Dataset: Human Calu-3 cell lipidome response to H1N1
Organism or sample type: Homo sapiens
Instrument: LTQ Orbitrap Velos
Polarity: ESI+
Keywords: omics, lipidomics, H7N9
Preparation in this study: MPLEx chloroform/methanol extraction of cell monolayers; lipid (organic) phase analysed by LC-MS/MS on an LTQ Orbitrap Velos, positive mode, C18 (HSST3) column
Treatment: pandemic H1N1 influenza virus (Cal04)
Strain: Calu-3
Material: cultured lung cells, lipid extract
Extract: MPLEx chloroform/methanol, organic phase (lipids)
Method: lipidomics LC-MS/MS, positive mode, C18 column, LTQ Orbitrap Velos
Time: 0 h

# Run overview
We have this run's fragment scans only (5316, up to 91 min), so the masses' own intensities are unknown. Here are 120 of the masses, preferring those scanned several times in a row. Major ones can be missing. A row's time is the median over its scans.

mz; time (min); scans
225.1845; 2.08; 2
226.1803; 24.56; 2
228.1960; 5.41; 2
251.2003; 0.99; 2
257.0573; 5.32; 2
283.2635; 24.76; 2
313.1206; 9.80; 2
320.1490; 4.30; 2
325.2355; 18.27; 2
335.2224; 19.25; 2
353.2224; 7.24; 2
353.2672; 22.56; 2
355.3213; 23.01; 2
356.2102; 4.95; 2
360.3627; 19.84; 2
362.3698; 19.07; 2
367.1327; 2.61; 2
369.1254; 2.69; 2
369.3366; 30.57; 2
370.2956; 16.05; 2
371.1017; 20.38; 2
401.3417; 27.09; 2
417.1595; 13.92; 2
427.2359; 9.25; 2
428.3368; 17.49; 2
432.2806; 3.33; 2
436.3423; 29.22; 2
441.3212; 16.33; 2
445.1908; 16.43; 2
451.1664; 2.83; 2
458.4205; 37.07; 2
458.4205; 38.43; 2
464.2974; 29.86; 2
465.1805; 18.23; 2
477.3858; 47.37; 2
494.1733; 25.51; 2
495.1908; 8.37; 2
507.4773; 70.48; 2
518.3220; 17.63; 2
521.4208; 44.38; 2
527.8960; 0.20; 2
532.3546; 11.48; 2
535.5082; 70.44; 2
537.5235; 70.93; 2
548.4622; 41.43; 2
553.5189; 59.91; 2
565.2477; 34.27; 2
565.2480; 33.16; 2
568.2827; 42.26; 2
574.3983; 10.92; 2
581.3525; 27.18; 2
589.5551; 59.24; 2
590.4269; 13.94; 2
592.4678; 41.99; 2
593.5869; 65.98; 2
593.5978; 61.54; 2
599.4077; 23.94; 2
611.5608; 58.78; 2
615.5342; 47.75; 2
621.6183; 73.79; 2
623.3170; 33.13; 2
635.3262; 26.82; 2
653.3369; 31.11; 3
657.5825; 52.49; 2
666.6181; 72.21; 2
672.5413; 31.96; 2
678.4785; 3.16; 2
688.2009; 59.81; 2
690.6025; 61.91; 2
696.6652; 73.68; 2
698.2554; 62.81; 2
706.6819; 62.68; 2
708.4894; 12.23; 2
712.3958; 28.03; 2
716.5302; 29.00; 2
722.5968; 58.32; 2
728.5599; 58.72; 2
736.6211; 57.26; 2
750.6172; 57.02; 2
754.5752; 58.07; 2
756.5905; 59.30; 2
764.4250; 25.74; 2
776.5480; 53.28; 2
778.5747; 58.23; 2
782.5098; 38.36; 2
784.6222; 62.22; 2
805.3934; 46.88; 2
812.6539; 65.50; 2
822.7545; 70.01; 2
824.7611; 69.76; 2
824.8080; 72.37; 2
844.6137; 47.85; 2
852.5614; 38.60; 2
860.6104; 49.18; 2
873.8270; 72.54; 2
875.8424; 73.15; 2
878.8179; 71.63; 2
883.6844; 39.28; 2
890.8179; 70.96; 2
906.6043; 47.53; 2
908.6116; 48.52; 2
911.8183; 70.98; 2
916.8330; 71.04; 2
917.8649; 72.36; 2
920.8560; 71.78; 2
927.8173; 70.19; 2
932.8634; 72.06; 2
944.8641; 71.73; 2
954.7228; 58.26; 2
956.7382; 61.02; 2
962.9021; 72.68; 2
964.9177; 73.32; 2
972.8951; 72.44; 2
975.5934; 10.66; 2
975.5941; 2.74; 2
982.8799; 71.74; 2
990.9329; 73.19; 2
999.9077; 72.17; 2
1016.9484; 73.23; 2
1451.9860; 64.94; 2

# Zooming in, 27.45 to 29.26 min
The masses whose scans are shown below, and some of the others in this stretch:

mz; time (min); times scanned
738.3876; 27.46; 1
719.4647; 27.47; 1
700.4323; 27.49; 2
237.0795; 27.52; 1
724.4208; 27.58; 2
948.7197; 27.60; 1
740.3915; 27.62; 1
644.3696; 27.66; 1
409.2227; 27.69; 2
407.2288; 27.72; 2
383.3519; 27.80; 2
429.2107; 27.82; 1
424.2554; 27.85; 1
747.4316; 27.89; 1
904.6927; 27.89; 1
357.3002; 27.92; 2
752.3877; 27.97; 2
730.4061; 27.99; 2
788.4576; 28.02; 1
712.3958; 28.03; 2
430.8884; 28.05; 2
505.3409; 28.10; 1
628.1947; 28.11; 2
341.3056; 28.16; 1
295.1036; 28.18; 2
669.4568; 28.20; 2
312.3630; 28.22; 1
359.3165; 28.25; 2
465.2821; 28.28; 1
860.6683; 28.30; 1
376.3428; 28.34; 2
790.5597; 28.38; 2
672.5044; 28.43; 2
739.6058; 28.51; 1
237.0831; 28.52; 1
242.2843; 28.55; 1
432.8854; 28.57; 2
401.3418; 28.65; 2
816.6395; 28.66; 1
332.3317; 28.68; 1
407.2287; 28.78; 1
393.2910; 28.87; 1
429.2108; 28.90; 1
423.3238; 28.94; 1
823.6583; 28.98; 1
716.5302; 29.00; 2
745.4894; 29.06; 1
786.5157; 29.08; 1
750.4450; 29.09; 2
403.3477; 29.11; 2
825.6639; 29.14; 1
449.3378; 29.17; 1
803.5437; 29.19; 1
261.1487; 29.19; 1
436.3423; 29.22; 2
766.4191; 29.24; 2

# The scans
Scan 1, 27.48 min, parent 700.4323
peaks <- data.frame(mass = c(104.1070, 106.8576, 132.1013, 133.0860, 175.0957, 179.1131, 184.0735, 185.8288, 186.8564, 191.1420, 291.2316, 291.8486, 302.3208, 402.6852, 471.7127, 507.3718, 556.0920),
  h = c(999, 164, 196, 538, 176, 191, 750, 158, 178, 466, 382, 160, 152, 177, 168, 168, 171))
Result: Small ions: 133.0860 C6H13O3+, 104.1070 C5H14NO+. Commonly read as 133.0860 (polyethylene glycol unit), 104.1070 (choline), though other structures fit. Formula: undetermined. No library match.

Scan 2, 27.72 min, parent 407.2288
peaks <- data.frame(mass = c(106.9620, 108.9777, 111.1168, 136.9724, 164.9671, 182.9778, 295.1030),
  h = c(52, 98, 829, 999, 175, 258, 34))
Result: Likely formula C20H38O4S2 ([M+H]+, ion C20H39O4S2+).
Ranked candidates for C20H38O4S2 [M+H]+:
- CCCCC(CC)COC(=O)CSSCC(=O)OCC(CC)CCCC (14%)
- CC(C)CCCCCOC(=O)CSSCC(=O)OCCCCCC(C)C (12%)
- octyl 2-[(2-octoxy-2-oxoethyl)disulfanyl]acetate, CCCCCCCCOC(=O)CSSCC(=O)OCCCCCCCC (6%)
- other (68%)
Peak formulas, by exact mass:
- m/z 106.9620 C2H3OS2+
- m/z 108.9777 C2H5OS2+
- m/z 111.1168 C8H15+
- m/z 136.9724 C3H5O2S2+
- m/z 164.9671 C4H5O3S2+
- m/z 182.9778 C4H7O4S2+

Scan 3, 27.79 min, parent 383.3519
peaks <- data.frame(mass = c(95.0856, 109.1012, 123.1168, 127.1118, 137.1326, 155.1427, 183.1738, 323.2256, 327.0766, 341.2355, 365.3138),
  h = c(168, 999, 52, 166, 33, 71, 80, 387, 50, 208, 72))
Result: The ion is C24H47O3+.
Peak formulas, by exact mass:
- m/z 95.0856 C7H11+
- m/z 109.1012 C8H13+
- m/z 123.1168 C9H15+
- m/z 127.1118 C8H15O+
- m/z 155.1427 C10H19O+
- m/z 183.1738 C12H23O+

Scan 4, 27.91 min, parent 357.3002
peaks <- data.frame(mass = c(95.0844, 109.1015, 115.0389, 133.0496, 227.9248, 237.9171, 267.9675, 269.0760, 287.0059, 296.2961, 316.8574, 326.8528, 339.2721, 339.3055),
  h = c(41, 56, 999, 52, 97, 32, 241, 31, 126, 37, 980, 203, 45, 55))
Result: Tentative composition C21H41O4+.

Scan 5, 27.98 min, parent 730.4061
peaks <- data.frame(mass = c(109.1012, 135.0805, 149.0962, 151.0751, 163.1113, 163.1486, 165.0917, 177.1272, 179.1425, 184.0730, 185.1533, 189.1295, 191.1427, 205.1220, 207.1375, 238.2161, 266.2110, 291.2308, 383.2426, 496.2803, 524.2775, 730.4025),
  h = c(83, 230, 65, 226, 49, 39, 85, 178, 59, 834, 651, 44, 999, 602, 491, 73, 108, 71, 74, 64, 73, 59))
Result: Small ions: 165.0917 C10H13O2+, 149.0962 C10H13O+, 135.0805 C9H11O+, 109.1012 C8H13+. Formula: undetermined. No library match.

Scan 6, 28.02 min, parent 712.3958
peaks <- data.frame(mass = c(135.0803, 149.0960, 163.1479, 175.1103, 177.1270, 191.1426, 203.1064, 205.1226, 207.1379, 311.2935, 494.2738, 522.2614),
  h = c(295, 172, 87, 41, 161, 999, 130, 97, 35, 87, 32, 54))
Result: Small ions: 163.1479 C12H19+, 149.0960 C10H13O+, 135.0803 C9H11O+. Formula: undetermined. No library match.

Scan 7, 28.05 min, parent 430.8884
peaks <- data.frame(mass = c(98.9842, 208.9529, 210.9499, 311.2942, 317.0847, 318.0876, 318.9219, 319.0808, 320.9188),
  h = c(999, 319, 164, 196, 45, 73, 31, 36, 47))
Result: Reads as inorganic or metal-containing ion.

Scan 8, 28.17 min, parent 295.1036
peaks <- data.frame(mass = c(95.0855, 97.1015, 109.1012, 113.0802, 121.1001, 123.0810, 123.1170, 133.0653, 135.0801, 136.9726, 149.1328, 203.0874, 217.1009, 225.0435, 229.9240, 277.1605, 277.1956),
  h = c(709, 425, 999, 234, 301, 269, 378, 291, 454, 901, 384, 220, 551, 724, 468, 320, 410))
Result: Small ions: 109.1012 C8H13+, 95.0855 C7H11+. Formula: undetermined. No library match.

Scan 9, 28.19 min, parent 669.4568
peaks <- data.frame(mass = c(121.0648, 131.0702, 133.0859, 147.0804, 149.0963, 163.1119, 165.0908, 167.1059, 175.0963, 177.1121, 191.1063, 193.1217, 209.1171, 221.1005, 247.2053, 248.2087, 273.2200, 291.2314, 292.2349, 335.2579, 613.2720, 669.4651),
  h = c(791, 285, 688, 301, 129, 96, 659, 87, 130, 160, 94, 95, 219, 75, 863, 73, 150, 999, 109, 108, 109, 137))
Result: Tentative composition C37H65O10+. Likely class: Phenol ethers.
Peak formulas, by exact mass:
- m/z 121.0648 C8H9O+
- m/z 131.0702 C6H11O3+
- m/z 147.0804 C10H11O+
- m/z 149.0963 C10H13O+
- m/z 163.1119 C11H15O+
- m/z 165.0908 C10H13O2+
- m/z 167.1059 C10H15O2+
- m/z 175.0963 C8H15O4+
- m/z 191.1063 C12H15O2+
- m/z 193.1217 C12H17O2+
- m/z 209.1171 C12H17O3+
- m/z 247.2053 C17H27O+
- m/z 291.2314 C19H31O2+
- m/z 335.2579 C21H35O3+
- m/z 669.4651 C37H65O10+ (precursor)

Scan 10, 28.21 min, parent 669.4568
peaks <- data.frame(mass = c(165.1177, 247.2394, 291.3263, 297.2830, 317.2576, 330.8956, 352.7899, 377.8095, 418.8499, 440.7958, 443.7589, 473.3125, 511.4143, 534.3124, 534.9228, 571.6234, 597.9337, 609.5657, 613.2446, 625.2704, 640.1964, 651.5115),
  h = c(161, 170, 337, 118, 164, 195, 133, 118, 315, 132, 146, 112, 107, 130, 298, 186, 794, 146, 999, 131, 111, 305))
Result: Tentative composition C37H65O10+. This scan alone may not settle the call. Much of the strong signal is not assigned to this ion.

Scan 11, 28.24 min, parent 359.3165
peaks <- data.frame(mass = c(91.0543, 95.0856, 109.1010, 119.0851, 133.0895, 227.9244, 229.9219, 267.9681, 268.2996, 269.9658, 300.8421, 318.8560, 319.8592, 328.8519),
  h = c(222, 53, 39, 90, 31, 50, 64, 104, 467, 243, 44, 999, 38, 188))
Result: Tentative composition C21H43O4+. This scan alone may not settle the call.

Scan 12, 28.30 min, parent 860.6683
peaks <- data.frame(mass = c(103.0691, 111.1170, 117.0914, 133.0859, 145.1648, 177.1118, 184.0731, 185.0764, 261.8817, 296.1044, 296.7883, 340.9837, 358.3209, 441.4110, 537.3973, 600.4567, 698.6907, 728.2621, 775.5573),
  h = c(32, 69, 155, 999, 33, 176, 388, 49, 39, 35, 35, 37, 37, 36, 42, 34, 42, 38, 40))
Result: Small ions: 133.0859 C6H13O3+, 117.0914 C6H13O2+, 111.1170 C8H15+. Commonly read as 133.0859 (polyethylene glycol unit), though other structures fit. Formula: undetermined. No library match.

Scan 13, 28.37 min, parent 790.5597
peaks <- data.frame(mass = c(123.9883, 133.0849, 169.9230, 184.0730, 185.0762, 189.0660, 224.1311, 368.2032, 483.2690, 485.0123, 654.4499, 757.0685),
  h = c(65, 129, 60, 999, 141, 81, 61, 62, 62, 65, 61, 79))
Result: The ion is C42H81NO10P+. Likely class: Glycerophospholipids.
Peak formulas, by exact mass:
- m/z 123.9883 CH2NO6+
- m/z 184.0730 C5H15NO4P+

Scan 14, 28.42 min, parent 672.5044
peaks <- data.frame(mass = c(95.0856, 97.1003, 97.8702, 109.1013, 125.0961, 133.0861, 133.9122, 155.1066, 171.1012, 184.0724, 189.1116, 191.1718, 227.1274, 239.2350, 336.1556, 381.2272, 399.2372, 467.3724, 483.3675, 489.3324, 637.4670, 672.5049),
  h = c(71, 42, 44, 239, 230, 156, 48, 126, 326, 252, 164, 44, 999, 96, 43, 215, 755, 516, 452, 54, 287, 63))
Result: Tentative composition C37H70NO9+.
Peak formulas, by exact mass:
- m/z 95.0856 C7H11+
- m/z 97.1003 C7H13+
- m/z 109.1013 C8H13+
- m/z 125.0961 C8H13O+
- m/z 155.1066 C9H15O2+
- m/z 171.1012 C9H15O3+
- m/z 189.1116 C9H17O4+
- m/z 227.1274 C12H19O4+
- m/z 399.2372 C21H35O7+
- m/z 467.3724 C28H51O5+
- m/z 483.3675 C28H51O6+
- m/z 637.4670 C37H65O8+ (loss of H2O + NH3)
- m/z 672.5049 C37H70NO9+ (precursor)

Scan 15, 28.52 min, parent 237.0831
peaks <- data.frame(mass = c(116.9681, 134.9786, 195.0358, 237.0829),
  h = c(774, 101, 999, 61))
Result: Reads as inorganic or metal-containing ion.

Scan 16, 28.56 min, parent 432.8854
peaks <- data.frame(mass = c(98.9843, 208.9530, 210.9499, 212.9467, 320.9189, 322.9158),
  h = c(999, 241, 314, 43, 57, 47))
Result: Reads as inorganic or metal-containing ion.

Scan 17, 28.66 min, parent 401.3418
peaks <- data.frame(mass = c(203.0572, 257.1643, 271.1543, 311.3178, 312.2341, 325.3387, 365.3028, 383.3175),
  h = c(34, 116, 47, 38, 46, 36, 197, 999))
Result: The ion is C27H45O2+. This scan alone may not settle the call. Much of the strong signal is not assigned to this ion.

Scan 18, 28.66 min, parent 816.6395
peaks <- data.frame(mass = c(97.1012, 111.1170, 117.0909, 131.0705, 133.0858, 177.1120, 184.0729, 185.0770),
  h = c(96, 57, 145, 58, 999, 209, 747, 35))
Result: Small ions: 133.0858 C6H13O3+, 131.0705 C6H11O3+, 117.0909 C6H13O2+, 111.1170 C8H15+, 97.1012 C7H13+. Commonly read as 133.0858 (polyethylene glycol unit), though other structures fit. Formula: undetermined. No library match.

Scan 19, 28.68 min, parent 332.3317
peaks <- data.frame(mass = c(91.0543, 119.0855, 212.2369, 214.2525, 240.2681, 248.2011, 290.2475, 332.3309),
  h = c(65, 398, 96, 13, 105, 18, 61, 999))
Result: The ion is C23H42N+. Likely class: Benzene and substituted derivatives.
Peak formulas, by exact mass:
- m/z 91.0543 C7H7+
- m/z 119.0855 C9H11+
- m/z 212.2369 C14H30N+
- m/z 240.2681 C16H34N+ (loss of C7H8)
- m/z 332.3309 C23H42N+ (precursor)

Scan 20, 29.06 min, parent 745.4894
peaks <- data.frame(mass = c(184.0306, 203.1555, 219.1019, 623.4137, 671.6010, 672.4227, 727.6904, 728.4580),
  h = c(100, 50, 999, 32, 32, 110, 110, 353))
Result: Tentatively CC(C)(C)c1cc(O)ccc1Cn1c(=O)n(Cc2cc(C(C)(C)C)c(O)c(C(C)(C)C)c2)c(=O)n(Cc2cc(C(C)(C)C)c(O)c(C(C)(C)C)c2)c1=O or a related isomer (C44H61N3O6, [M+NH4]+). Another ion of the same compound would help confirm this.
Peak formulas, by exact mass:
- m/z 219.1019 C13H15O3+
- m/z 672.4227 C42H58NO6+ (loss of C2H7N3)

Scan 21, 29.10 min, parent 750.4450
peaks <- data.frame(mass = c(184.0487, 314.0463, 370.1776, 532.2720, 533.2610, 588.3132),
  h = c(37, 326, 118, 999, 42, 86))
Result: Appears at about the same time as scan 20, and the two masses fit one molecule, C44H61N3O6, as [M+NH4]+ there and [M+Na]+ here. That would make the ion C44H61N3NaO6+.
Ranked candidates for C44H61N3O6 [M+Na]+:
- CC(C)(C)c1cc(Cn2c(=O)n(Cc3cc(C(C)(C)C)c(O)c(C(C)(C)C)c3)c(=O)n(Cc3cc(C(C)(C)C)c(O)c(C(C)(C)C)c3)c2=O)ccc1O (17%)
- other (83%)
Peak formulas, by exact mass:
- m/z 532.2720 C33H37N2NaO3+•
- m/z 533.2610 C29H38N2NaO6+

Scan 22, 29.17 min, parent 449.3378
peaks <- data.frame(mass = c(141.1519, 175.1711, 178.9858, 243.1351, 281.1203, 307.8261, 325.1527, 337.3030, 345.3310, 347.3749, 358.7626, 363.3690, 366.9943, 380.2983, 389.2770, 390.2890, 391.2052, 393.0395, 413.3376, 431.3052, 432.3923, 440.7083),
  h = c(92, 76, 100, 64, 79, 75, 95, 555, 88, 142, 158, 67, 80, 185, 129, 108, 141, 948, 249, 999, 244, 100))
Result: Tentative composition C26H45N2O4+.

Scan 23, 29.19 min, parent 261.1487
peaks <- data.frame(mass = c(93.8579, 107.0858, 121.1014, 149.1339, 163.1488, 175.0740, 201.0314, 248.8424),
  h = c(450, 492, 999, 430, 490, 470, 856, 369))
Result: Tentative composition C16H21O3+.

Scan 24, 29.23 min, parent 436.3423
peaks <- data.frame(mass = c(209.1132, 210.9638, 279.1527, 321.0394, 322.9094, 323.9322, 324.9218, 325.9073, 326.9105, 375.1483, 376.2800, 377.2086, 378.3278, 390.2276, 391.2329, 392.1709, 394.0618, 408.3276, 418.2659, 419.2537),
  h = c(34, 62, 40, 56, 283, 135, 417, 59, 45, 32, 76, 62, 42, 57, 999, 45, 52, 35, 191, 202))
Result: Tentative composition C26H46NO4+. Much of the strong signal is not assigned to this ion.

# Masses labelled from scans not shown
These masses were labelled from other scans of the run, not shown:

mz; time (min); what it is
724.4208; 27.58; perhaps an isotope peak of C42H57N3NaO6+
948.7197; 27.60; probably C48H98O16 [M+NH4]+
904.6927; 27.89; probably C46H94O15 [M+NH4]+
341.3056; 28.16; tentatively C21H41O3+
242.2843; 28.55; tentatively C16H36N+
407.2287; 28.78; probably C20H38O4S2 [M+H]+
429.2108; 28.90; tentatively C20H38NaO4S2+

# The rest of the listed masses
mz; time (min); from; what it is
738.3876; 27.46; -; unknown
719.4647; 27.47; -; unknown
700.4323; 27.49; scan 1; unknown
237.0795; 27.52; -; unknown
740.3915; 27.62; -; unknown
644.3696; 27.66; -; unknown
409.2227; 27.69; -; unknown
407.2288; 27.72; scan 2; probably C20H38O4S2 [M+H]+
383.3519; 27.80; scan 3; C24H47O3+
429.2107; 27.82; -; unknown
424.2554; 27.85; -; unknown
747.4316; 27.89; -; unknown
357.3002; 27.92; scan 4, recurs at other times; tentatively C21H41O4+ (perhaps background, or a peak's tail)
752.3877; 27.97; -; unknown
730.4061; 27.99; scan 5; unknown
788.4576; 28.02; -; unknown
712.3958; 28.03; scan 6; unknown
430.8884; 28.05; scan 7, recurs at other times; probably an inorganic or metal-containing ion (perhaps background, or a peak's tail)
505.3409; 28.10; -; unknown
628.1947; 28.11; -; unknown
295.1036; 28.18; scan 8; unknown
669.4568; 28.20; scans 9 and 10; tentatively C37H65O10+
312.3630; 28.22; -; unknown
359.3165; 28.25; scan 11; tentatively C21H43O4+
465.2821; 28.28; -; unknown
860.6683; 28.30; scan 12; unknown
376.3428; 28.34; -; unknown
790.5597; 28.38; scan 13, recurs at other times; C42H81NO10P+ (perhaps background, or a peak's tail)
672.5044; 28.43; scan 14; tentatively C37H70NO9+
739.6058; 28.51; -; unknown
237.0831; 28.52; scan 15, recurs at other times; probably an inorganic or metal-containing ion (perhaps background, or a peak's tail)
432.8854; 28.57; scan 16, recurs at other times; probably an inorganic or metal-containing ion (perhaps background, or a peak's tail)
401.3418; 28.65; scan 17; probably C27H45O2+ (the spectrum may be mixed)
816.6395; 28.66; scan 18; unknown
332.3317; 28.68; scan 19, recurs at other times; C23H42N+ (perhaps background, or a peak's tail)
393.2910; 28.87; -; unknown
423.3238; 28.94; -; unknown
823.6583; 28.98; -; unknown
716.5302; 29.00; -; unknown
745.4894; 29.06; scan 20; tentatively CC(C)(C)c1cc(O)ccc1Cn1c(=O)n(Cc2cc(C(C)(C)C)c(O)c(C(C)(C)C)c2)c(=O)n(Cc2cc(C(C)(C)C)c(O)c(C(C)(C)C)c2)c1=O or an isomer, C44H61N3O6 [M+NH4]+, usually a lab contaminant
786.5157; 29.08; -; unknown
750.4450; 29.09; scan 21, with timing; probably [M+Na]+ of the molecule that gives 745.4894 (C44H61N3O6), usually a lab contaminant
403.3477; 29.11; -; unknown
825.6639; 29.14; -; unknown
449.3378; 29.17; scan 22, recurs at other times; tentatively C26H45N2O4+ (perhaps background, or a peak's tail)
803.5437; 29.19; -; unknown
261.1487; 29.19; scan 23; tentatively C16H21O3+
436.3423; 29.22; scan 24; tentatively C26H46NO4+ (the spectrum may be mixed)
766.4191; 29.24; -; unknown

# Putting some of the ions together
- At 29.06 min, 2 masses probably come from one molecule, tentatively CC(C)(C)c1cc(O)ccc1Cn1c(=O)n(Cc2cc(C(C)(C)C)c(O)c(C(C)(C)C)c2)c(=O)n(Cc2cc(C(C)(C)C)c(O)c(C(C)(C)C)c2)c1=O or an isomer (C44H61N3O6), usually a lab contaminant: 745.4894 [M+NH4]+ and 750.4450 [M+Na]+.